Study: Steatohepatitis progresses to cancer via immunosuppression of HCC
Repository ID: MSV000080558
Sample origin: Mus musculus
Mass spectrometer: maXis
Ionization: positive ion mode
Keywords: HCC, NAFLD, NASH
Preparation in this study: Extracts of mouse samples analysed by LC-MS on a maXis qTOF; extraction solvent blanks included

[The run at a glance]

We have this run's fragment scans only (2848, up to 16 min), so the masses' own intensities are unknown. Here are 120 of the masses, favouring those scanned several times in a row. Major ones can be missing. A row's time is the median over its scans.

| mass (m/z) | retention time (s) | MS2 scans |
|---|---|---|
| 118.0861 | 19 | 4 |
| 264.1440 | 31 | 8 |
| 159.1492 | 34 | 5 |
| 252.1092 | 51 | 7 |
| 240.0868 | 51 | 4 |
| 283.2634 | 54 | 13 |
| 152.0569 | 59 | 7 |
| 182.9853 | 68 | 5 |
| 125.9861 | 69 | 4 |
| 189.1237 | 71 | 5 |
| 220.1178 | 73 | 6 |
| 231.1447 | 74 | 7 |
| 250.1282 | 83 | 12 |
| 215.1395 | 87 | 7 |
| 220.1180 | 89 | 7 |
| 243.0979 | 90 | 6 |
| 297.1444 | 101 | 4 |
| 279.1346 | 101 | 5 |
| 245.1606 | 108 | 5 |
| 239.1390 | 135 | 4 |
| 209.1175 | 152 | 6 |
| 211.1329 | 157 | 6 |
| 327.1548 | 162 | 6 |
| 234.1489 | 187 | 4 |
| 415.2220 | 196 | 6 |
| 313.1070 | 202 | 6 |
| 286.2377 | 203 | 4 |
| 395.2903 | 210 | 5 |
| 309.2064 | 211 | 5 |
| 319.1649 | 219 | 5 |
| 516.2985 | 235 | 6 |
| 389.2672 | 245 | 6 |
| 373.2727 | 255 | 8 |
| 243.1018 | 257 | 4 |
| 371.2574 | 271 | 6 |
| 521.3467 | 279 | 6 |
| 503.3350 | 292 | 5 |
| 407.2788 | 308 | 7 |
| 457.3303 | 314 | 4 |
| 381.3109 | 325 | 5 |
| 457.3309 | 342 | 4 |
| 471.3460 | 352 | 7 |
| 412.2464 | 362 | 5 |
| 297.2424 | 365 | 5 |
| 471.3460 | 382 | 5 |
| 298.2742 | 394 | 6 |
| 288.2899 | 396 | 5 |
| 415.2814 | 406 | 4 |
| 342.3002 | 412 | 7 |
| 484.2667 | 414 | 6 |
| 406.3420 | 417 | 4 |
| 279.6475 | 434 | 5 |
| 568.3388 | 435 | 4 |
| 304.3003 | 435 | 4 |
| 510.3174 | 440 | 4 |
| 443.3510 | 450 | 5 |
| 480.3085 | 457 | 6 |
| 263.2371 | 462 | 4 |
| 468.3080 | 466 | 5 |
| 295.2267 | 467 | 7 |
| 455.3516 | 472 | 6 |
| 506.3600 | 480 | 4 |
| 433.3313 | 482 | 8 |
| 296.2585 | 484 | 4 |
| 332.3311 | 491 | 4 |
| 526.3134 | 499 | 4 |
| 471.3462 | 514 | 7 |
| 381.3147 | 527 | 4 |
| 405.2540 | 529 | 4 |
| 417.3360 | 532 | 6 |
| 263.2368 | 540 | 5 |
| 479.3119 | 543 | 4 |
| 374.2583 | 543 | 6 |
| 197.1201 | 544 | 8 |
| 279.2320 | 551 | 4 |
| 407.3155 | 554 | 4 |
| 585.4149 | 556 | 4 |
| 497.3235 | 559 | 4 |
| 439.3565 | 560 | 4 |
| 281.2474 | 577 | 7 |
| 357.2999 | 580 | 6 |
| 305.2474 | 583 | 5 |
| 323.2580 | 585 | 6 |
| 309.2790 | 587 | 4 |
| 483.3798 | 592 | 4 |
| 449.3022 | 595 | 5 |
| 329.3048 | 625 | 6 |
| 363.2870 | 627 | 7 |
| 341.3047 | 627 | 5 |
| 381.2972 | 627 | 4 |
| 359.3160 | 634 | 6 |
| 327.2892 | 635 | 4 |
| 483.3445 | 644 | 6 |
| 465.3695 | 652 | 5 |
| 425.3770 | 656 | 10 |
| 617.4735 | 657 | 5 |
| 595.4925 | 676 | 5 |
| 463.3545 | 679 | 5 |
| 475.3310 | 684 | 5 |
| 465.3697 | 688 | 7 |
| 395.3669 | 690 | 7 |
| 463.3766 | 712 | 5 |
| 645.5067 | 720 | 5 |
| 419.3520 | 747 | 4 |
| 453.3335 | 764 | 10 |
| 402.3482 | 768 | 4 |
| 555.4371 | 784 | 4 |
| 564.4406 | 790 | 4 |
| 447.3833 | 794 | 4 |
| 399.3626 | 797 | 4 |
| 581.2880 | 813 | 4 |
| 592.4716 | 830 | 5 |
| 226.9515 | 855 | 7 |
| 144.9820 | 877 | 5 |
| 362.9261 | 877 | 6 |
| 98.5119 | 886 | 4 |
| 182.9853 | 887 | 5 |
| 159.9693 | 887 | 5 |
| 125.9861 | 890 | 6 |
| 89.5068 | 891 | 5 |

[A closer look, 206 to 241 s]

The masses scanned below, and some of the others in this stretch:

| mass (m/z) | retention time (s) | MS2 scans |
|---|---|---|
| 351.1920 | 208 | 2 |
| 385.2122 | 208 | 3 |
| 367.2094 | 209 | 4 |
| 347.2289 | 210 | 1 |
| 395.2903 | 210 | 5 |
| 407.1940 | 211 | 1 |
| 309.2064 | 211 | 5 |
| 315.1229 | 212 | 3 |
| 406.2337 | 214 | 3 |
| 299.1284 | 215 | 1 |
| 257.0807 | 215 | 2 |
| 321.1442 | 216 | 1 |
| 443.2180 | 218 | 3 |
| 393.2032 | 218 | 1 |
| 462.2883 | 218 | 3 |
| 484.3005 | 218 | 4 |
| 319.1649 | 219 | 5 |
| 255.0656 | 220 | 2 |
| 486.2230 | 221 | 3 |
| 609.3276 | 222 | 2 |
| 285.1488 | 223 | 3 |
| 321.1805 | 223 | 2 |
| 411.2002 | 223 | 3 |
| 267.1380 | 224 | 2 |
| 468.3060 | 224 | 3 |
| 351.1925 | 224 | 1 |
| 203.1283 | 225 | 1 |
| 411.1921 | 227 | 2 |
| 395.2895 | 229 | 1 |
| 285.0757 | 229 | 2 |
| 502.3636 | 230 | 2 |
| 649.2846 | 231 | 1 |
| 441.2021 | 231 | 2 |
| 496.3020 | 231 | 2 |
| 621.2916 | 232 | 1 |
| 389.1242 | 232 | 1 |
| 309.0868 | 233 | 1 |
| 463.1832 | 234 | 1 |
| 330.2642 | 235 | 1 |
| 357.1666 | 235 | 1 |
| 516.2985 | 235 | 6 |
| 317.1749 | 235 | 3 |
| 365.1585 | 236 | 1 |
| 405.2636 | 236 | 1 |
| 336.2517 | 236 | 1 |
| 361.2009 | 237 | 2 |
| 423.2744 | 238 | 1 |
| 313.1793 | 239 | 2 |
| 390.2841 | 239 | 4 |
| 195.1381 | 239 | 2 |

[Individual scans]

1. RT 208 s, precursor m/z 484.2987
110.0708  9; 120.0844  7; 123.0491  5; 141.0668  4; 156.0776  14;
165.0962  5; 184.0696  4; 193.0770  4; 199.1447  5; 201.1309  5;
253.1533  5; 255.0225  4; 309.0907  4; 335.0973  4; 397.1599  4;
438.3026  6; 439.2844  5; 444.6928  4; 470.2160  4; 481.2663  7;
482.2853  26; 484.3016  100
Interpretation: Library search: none. Formula: undetermined. Small ions: 110.0708 C5H8N3+.

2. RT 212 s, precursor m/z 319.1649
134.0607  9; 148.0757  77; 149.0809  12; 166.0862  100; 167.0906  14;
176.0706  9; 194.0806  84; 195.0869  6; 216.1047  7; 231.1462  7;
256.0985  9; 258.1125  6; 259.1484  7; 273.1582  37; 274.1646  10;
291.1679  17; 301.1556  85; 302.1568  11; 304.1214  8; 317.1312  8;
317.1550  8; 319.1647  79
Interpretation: C17H23N2O4+; most likely C17H22N2O4 as [M+H]+. No structure assigned. (p = 0.94).
Peak assignments: 134.0607 C8H8NO+; 148.0757 C9H10NO+; 166.0862 C9H12NO2+; 176.0706 C10H10NO2+; 194.0806 C10H12NO3+; 258.1125 C15H16NO3+ (loss of C2H7NO); 301.1556 C17H21N2O3+ (loss of H2O); 319.1647 precursor

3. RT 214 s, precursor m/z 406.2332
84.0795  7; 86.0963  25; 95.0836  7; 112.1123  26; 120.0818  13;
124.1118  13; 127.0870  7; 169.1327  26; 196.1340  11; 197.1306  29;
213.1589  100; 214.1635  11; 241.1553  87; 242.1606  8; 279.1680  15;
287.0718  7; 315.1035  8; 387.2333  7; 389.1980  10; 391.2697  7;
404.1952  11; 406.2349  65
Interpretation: C21H32N3O5+; most likely C21H31N3O5 as [M+H]+. No structure assigned. (p = 0.81). Likely class: Carboxylic acids and derivatives.
Peak assignments: 86.0963 C5H12N+; 112.1123 C7H14N+; 124.1118 C8H14N+; 127.0870 C6H11N2O+; 169.1327 C9H17N2O+; 196.1340 C11H18NO2+; 213.1589 C11H21N2O2+; 241.1553 C12H21N2O3+; 406.2349 precursor

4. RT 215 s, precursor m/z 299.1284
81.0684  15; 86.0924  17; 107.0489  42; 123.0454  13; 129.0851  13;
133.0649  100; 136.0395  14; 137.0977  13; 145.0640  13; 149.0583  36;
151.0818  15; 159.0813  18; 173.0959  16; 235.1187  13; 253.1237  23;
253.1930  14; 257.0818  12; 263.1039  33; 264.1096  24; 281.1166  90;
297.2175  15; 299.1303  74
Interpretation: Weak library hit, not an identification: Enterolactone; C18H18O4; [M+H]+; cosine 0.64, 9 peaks. Formula: undetermined. Neutral losses: H2O to 281.1166, C3H6 to 257.0818, CH2O2 to 253.1237. Small ions: 107.0489 C7H7O+.

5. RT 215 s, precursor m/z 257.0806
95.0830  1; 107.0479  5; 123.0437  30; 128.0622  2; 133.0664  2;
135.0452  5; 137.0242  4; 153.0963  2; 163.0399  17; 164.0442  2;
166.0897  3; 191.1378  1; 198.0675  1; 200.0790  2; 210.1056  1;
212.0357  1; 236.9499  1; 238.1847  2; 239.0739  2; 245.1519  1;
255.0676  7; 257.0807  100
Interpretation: [M+H]+ of C15H12O4; a weak lead is Dihydrodaidzein, O=C1c2ccc(O)cc2OCC1c1ccc(O)cc1 or something close to it.

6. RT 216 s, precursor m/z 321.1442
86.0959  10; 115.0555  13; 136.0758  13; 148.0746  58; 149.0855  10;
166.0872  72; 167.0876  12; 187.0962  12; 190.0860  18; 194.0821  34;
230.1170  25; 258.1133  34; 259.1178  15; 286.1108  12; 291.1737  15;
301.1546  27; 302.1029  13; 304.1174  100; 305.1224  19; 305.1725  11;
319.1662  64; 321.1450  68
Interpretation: Composition C16H21N2O5+; not identified further. This scan alone may not settle the call.

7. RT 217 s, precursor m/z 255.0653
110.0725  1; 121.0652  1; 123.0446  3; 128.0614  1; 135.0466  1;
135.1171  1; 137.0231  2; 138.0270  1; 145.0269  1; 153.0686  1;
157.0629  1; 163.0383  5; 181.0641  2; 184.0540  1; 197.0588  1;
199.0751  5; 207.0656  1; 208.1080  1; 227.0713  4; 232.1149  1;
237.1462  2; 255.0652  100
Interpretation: Composition C15H11O4+; not identified further.

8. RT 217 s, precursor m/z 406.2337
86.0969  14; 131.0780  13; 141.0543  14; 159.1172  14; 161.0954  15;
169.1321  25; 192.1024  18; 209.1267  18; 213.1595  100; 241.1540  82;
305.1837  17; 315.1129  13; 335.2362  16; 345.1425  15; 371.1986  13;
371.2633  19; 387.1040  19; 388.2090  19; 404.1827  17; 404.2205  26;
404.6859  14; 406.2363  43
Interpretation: C21H32N3O5+; most likely C21H31N3O5 as [M+H]+. No structure assigned.

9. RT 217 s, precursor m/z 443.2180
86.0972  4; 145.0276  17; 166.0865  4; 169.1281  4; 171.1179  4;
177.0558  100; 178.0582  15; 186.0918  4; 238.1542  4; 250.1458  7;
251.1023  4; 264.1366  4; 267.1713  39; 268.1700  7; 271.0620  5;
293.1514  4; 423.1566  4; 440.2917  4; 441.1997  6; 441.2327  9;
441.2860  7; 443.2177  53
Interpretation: Composition C24H31N2O6+; not identified further.

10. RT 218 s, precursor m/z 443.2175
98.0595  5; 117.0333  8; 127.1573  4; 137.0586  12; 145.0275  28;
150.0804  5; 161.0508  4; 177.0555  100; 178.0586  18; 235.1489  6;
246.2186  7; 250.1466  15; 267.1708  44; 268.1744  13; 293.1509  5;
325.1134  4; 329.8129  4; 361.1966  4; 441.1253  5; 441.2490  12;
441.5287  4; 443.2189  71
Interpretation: Composition C24H31N2O6+; not identified further. (p = 0.95). Likely class: Cinnamic acids and derivatives.
Peak assignments: 98.0595 C5H8NO+; 117.0333 C8H5O+; 137.0586 C8H9O2+; 145.0275 C9H5O2+; 177.0555 C10H9O3+; 235.1489 C18H19+; 250.1466 C17H18N2+•; 267.1708 C14H23N2O3+; 443.2189 precursor

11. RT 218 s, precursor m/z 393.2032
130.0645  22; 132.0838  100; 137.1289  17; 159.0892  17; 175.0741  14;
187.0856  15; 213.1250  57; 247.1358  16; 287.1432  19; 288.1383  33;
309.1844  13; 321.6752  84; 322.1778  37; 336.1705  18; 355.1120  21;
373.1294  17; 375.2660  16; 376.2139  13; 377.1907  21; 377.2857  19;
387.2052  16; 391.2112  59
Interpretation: Best ion formula, uncertain: C21H25N6O2+.

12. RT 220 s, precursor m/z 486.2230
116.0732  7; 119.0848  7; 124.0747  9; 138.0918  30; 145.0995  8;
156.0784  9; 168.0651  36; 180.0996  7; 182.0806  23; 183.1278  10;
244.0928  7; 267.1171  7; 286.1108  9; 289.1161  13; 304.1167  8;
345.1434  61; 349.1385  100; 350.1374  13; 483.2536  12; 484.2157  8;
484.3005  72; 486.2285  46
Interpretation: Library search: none. Formula: undetermined. Small ions: 138.0918 C8H12NO+, 119.0848 C9H11+.

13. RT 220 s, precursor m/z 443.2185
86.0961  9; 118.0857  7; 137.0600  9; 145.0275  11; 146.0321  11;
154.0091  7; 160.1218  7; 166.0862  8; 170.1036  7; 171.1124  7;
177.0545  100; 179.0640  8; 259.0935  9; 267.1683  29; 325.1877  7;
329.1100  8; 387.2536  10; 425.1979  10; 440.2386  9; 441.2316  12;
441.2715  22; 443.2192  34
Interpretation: Best ion formula, uncertain: C24H31N2O6+. (p = 0.84).
Peak assignments: 86.0961 C5H12N+; 118.0857 C5H12NO2+; 137.0600 C8H9O2+; 145.0275 C9H5O2+; 166.0862 C9H12NO2+; 171.1124 C8H15N2O2+; 177.0545 C10H9O3+; 259.0935 C10H15N2O6+; 443.2192 precursor

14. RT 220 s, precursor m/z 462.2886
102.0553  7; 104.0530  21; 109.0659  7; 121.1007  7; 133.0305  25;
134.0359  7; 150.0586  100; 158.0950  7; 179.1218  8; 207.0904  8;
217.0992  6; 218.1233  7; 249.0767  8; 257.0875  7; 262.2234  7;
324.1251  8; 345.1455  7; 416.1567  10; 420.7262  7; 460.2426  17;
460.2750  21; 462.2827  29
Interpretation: Best ion formula, uncertain: C23H44NO6S+. (p = 0.60).
Peak assignments: 102.0553 C4H8NO2+; 104.0530 C4H10NS+; 121.1007 C9H13+; 150.0586 C5H12NO2S+; 462.2827 precursor

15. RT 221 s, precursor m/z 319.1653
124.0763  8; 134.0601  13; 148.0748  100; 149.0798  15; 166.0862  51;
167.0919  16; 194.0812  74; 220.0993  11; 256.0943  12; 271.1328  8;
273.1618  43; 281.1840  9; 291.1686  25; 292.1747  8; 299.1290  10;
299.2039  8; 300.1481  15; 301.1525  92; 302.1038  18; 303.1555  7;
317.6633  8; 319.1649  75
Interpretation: C17H23N2O4+; most likely C17H22N2O4 as [M+H]+. No structure assigned. This scan alone may not settle the call. (p = 0.78).
Possible structures for C17H22N2O4 [M+H]+ (probability): CCc1c(Cc2[nH]c(C(=O)O)c(C)c2CC)[nH]c(C(=O)O)c1C: 0.13; none of these: 0.87
Peak assignments: 124.0763 C7H10NO+; 134.0601 C8H8NO+; 148.0748 C9H10NO+; 166.0862 C9H12NO2+; 194.0812 C10H12NO3+; 220.0993 C15H12N2+•; 319.1649 precursor

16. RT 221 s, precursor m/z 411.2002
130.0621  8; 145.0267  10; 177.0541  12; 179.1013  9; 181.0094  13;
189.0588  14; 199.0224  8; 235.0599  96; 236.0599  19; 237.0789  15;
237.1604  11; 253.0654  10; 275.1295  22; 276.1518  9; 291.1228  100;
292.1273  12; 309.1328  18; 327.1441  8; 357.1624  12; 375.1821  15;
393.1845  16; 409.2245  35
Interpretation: Best ion formula, uncertain: C21H31O8+. This scan alone may not settle the call. (p = 0.69).
Peak assignments: 177.0541 C10H9O3+; 235.0599 C12H11O5+; 291.1228 C16H19O5+; 309.1328 C16H21O6+; 327.1441 C16H23O7+ (loss of C5H8O)

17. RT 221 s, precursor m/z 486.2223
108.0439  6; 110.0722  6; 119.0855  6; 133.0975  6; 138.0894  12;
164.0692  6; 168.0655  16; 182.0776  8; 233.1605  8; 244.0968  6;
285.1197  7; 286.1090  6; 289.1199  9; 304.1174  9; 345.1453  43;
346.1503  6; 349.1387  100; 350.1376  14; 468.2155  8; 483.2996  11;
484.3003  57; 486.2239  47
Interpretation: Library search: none. Formula: undetermined. Small ions: 168.0655 C8H10NO3+, 133.0975 C5H13N2O2+, 119.0855 C9H11+.

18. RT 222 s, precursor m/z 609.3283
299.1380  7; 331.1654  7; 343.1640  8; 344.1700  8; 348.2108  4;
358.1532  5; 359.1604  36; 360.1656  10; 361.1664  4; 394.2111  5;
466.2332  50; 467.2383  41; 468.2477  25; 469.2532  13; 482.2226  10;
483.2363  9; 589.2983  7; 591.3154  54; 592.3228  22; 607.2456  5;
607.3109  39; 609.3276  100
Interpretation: C33H45N4O7+; most likely C33H44N4O7 as [M+H]+. No structure assigned. (p = 0.96). Likely class: Tetrapyrroles and derivatives.
Peak assignments: 299.1380 C17H19N2O3+; 331.1654 C18H23N2O4+; 343.1640 C19H23N2O4+; 344.1700 C16H26NO7+; 358.1532 C22H20N3O2+; 359.1604 C19H23N2O5+; 394.2111 C23H28N3O3+; 466.2332 C26H32N3O5+; 468.2477 C26H34N3O5+; 483.2363 C28H35O7+; 591.3154 C33H43N4O6+ (loss of H2O); 592.3228 C33H44N4O6+•; 609.3276 precursor

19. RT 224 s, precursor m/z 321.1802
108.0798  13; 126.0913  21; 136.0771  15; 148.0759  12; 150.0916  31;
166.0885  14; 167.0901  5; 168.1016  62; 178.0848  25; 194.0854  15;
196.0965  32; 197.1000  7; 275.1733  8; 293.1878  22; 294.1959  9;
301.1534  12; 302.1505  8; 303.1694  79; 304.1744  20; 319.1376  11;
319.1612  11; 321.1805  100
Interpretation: C17H25N2O4+; most likely C17H24N2O4 as [M+H]+. No structure assigned. This scan alone may not settle the call. (p = 0.90).
Peak assignments: 108.0798 C7H10N+; 126.0913 C7H12NO+; 148.0759 C9H10NO+; 150.0916 C9H12NO+; 168.1016 C9H14NO2+; 196.0965 C10H14NO3+; 303.1694 C17H23N2O3+ (loss of H2O); 321.1805 precursor

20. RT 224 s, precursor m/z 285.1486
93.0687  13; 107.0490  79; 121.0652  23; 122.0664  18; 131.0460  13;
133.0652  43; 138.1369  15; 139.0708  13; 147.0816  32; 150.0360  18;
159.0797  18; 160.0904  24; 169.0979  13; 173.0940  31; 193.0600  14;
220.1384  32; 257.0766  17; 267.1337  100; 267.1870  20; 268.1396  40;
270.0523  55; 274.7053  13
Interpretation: Composition C18H21O3+; not identified further.

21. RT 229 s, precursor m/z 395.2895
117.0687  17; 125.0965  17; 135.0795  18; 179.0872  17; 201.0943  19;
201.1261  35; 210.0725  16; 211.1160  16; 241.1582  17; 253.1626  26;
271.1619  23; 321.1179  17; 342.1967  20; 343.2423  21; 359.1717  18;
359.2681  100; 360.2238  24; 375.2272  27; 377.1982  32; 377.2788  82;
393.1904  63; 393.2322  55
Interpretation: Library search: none. Formula: undetermined. Neutral losses: H2O to 377.2788, 2 H2O to 359.2681. Small ions: 125.0965 C8H13O+.

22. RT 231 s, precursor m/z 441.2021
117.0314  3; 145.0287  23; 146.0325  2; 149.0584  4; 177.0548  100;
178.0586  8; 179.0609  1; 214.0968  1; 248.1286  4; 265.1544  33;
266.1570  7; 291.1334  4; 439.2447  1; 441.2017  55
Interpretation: Neutral formula C24H28N2O6 ([M+H]+); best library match Diferuloyl putrescine, SMILES COc1cc(C=CC(=O)NCCCCNC(=O)C=Cc2ccc(O)c(OC)c2)ccc1O. Belongs to Phenols.
Peak assignments: 145.0287 C9H5O2+; 177.0548 C10H9O3+ feruloyl acylium; 248.1286 C14H18NO3+ (*CCCCNC(=O)C=Cc1ccc(O)c(OC)c1); 265.1544 C14H21N2O3+ (*NCCCCNC(=O)C=Cc1ccc(O)c(OC)c1); 291.1334 C15H19N2O4+ (*C(=O)NCCCCNC(=O)C=Cc1ccc(O)c(OC)c1); 441.2017 precursor

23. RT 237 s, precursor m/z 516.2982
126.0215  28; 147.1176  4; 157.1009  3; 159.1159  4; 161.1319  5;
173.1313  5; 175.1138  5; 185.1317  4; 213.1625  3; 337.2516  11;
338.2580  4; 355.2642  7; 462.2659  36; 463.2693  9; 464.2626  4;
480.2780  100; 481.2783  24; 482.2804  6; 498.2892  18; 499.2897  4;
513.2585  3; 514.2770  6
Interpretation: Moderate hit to taurohyocholic acid, CC(CCC(=O)NCCS(=O)(=O)O)C1CCC2C3C(O)C(O)C4CC(O)CCC4(C)C3CCC12C; C26H45NO7S as [M+H]+. The formula is firmer than the structure. Compound class: Lipids and lipid-like molecules / Steroids and steroid derivatives.
Peak assignments: 126.0215 C2H8NO3S+; 337.2516 C24H33O+; 355.2642 C24H35O2+; 462.2659 C26H40NO4S+ (loss of 3 H2O); 480.2780 C26H42NO5S+ (loss of 2 H2O); 498.2892 C26H44NO6S+ (loss of H2O)

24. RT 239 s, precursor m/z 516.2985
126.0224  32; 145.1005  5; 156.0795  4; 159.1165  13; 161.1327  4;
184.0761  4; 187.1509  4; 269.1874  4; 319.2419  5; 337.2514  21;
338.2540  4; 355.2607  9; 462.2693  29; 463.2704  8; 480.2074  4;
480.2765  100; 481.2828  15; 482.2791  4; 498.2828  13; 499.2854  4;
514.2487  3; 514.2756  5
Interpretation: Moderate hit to taurohyocholic acid, CC(CCC(=O)NCCS(=O)(=O)O)C1CCC2C3C(O)C(O)C4CC(O)CCC4(C)C3CCC12C; C26H45NO7S as [M+H]+. The formula is firmer than the structure. Ambiguous: Taurocholic acid (CC(CCC(O)=NCCS(=O)(=O)O)C1CCC2C3C(O)CC4CC(O)CCC4(C)C3CC(O)C12C) fits too. Class: Steroids and steroid derivatives.
Peak assignments: 126.0224 C2H8NO3S+; 319.2419 C24H31+; 337.2514 C24H33O+; 480.2765 C26H42NO5S+ (loss of 2 H2O)

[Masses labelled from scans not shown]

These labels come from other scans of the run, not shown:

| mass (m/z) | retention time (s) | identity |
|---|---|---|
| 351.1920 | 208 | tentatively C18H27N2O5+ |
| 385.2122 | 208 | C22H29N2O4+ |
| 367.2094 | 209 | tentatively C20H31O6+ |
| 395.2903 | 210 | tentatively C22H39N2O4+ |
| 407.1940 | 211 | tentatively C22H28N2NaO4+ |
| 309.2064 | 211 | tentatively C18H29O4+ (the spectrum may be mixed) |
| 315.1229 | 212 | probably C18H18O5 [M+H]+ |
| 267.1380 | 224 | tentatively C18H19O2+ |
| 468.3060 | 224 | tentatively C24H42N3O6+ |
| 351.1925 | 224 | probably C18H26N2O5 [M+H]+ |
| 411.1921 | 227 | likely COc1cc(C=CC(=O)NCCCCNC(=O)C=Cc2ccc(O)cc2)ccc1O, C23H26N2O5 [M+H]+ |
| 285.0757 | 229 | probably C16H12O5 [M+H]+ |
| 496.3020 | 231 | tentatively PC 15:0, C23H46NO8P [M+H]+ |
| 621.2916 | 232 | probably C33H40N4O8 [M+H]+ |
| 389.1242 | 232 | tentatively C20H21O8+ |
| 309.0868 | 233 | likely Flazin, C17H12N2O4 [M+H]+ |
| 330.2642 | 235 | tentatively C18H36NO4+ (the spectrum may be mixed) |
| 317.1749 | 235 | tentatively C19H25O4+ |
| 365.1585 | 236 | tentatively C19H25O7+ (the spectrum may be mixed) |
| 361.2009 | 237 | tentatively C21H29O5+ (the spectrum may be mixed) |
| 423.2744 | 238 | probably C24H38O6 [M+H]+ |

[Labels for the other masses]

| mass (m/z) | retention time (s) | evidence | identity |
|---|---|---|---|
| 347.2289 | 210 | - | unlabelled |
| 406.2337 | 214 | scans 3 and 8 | probably C21H31N3O5 [M+H]+ |
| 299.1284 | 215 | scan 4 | unlabelled |
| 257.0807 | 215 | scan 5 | tentatively Dihydrodaidzein or an isomer, C15H12O4 [M+H]+ |
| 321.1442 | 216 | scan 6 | probably C16H21N2O5+ |
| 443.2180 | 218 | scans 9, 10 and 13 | probably C24H31N2O6+ |
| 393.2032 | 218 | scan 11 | tentatively C21H25N6O2+ |
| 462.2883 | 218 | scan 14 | tentatively C23H44NO6S+ |
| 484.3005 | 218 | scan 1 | unlabelled |
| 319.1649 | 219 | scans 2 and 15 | probably C17H22N2O4 [M+H]+ |
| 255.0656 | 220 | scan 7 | probably C15H11O4+ |
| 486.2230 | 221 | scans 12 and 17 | unlabelled |
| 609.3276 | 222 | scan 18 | probably C33H44N4O7 [M+H]+ |
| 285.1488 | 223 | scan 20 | probably C18H21O3+ |
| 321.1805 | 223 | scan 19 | probably C17H24N2O4 [M+H]+ |
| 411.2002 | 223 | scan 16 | tentatively C21H31O8+ |
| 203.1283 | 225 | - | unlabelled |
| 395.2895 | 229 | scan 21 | unlabelled |
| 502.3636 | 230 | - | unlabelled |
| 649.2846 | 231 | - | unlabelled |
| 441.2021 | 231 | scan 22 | putatively Diferuloyl putrescine, C24H28N2O6 [M+H]+ |
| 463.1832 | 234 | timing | probably [M+Na]+ of the molecule that gives 441.2021 (putatively Diferuloyl putrescine) |
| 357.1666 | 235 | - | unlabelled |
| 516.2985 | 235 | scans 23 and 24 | tentatively taurohyocholic acid or an isomer, C26H45NO7S [M+H]+ |
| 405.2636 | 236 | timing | probably [M+H-H2O]+ of the molecule that gives 423.2744 (C24H38O6) |
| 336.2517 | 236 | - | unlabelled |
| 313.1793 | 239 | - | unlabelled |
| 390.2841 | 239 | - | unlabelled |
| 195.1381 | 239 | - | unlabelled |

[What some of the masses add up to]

- At 231 s, 2 masses probably come from one molecule, putatively Diferuloyl putrescine (C24H28N2O6): 441.2021 [M+H]+ and 463.1832 [M+Na]+.
- At 238 s, 2 masses probably come from one molecule, C24H38O6: 423.2744 [M+H]+ and 405.2636 [M+H-H2O]+.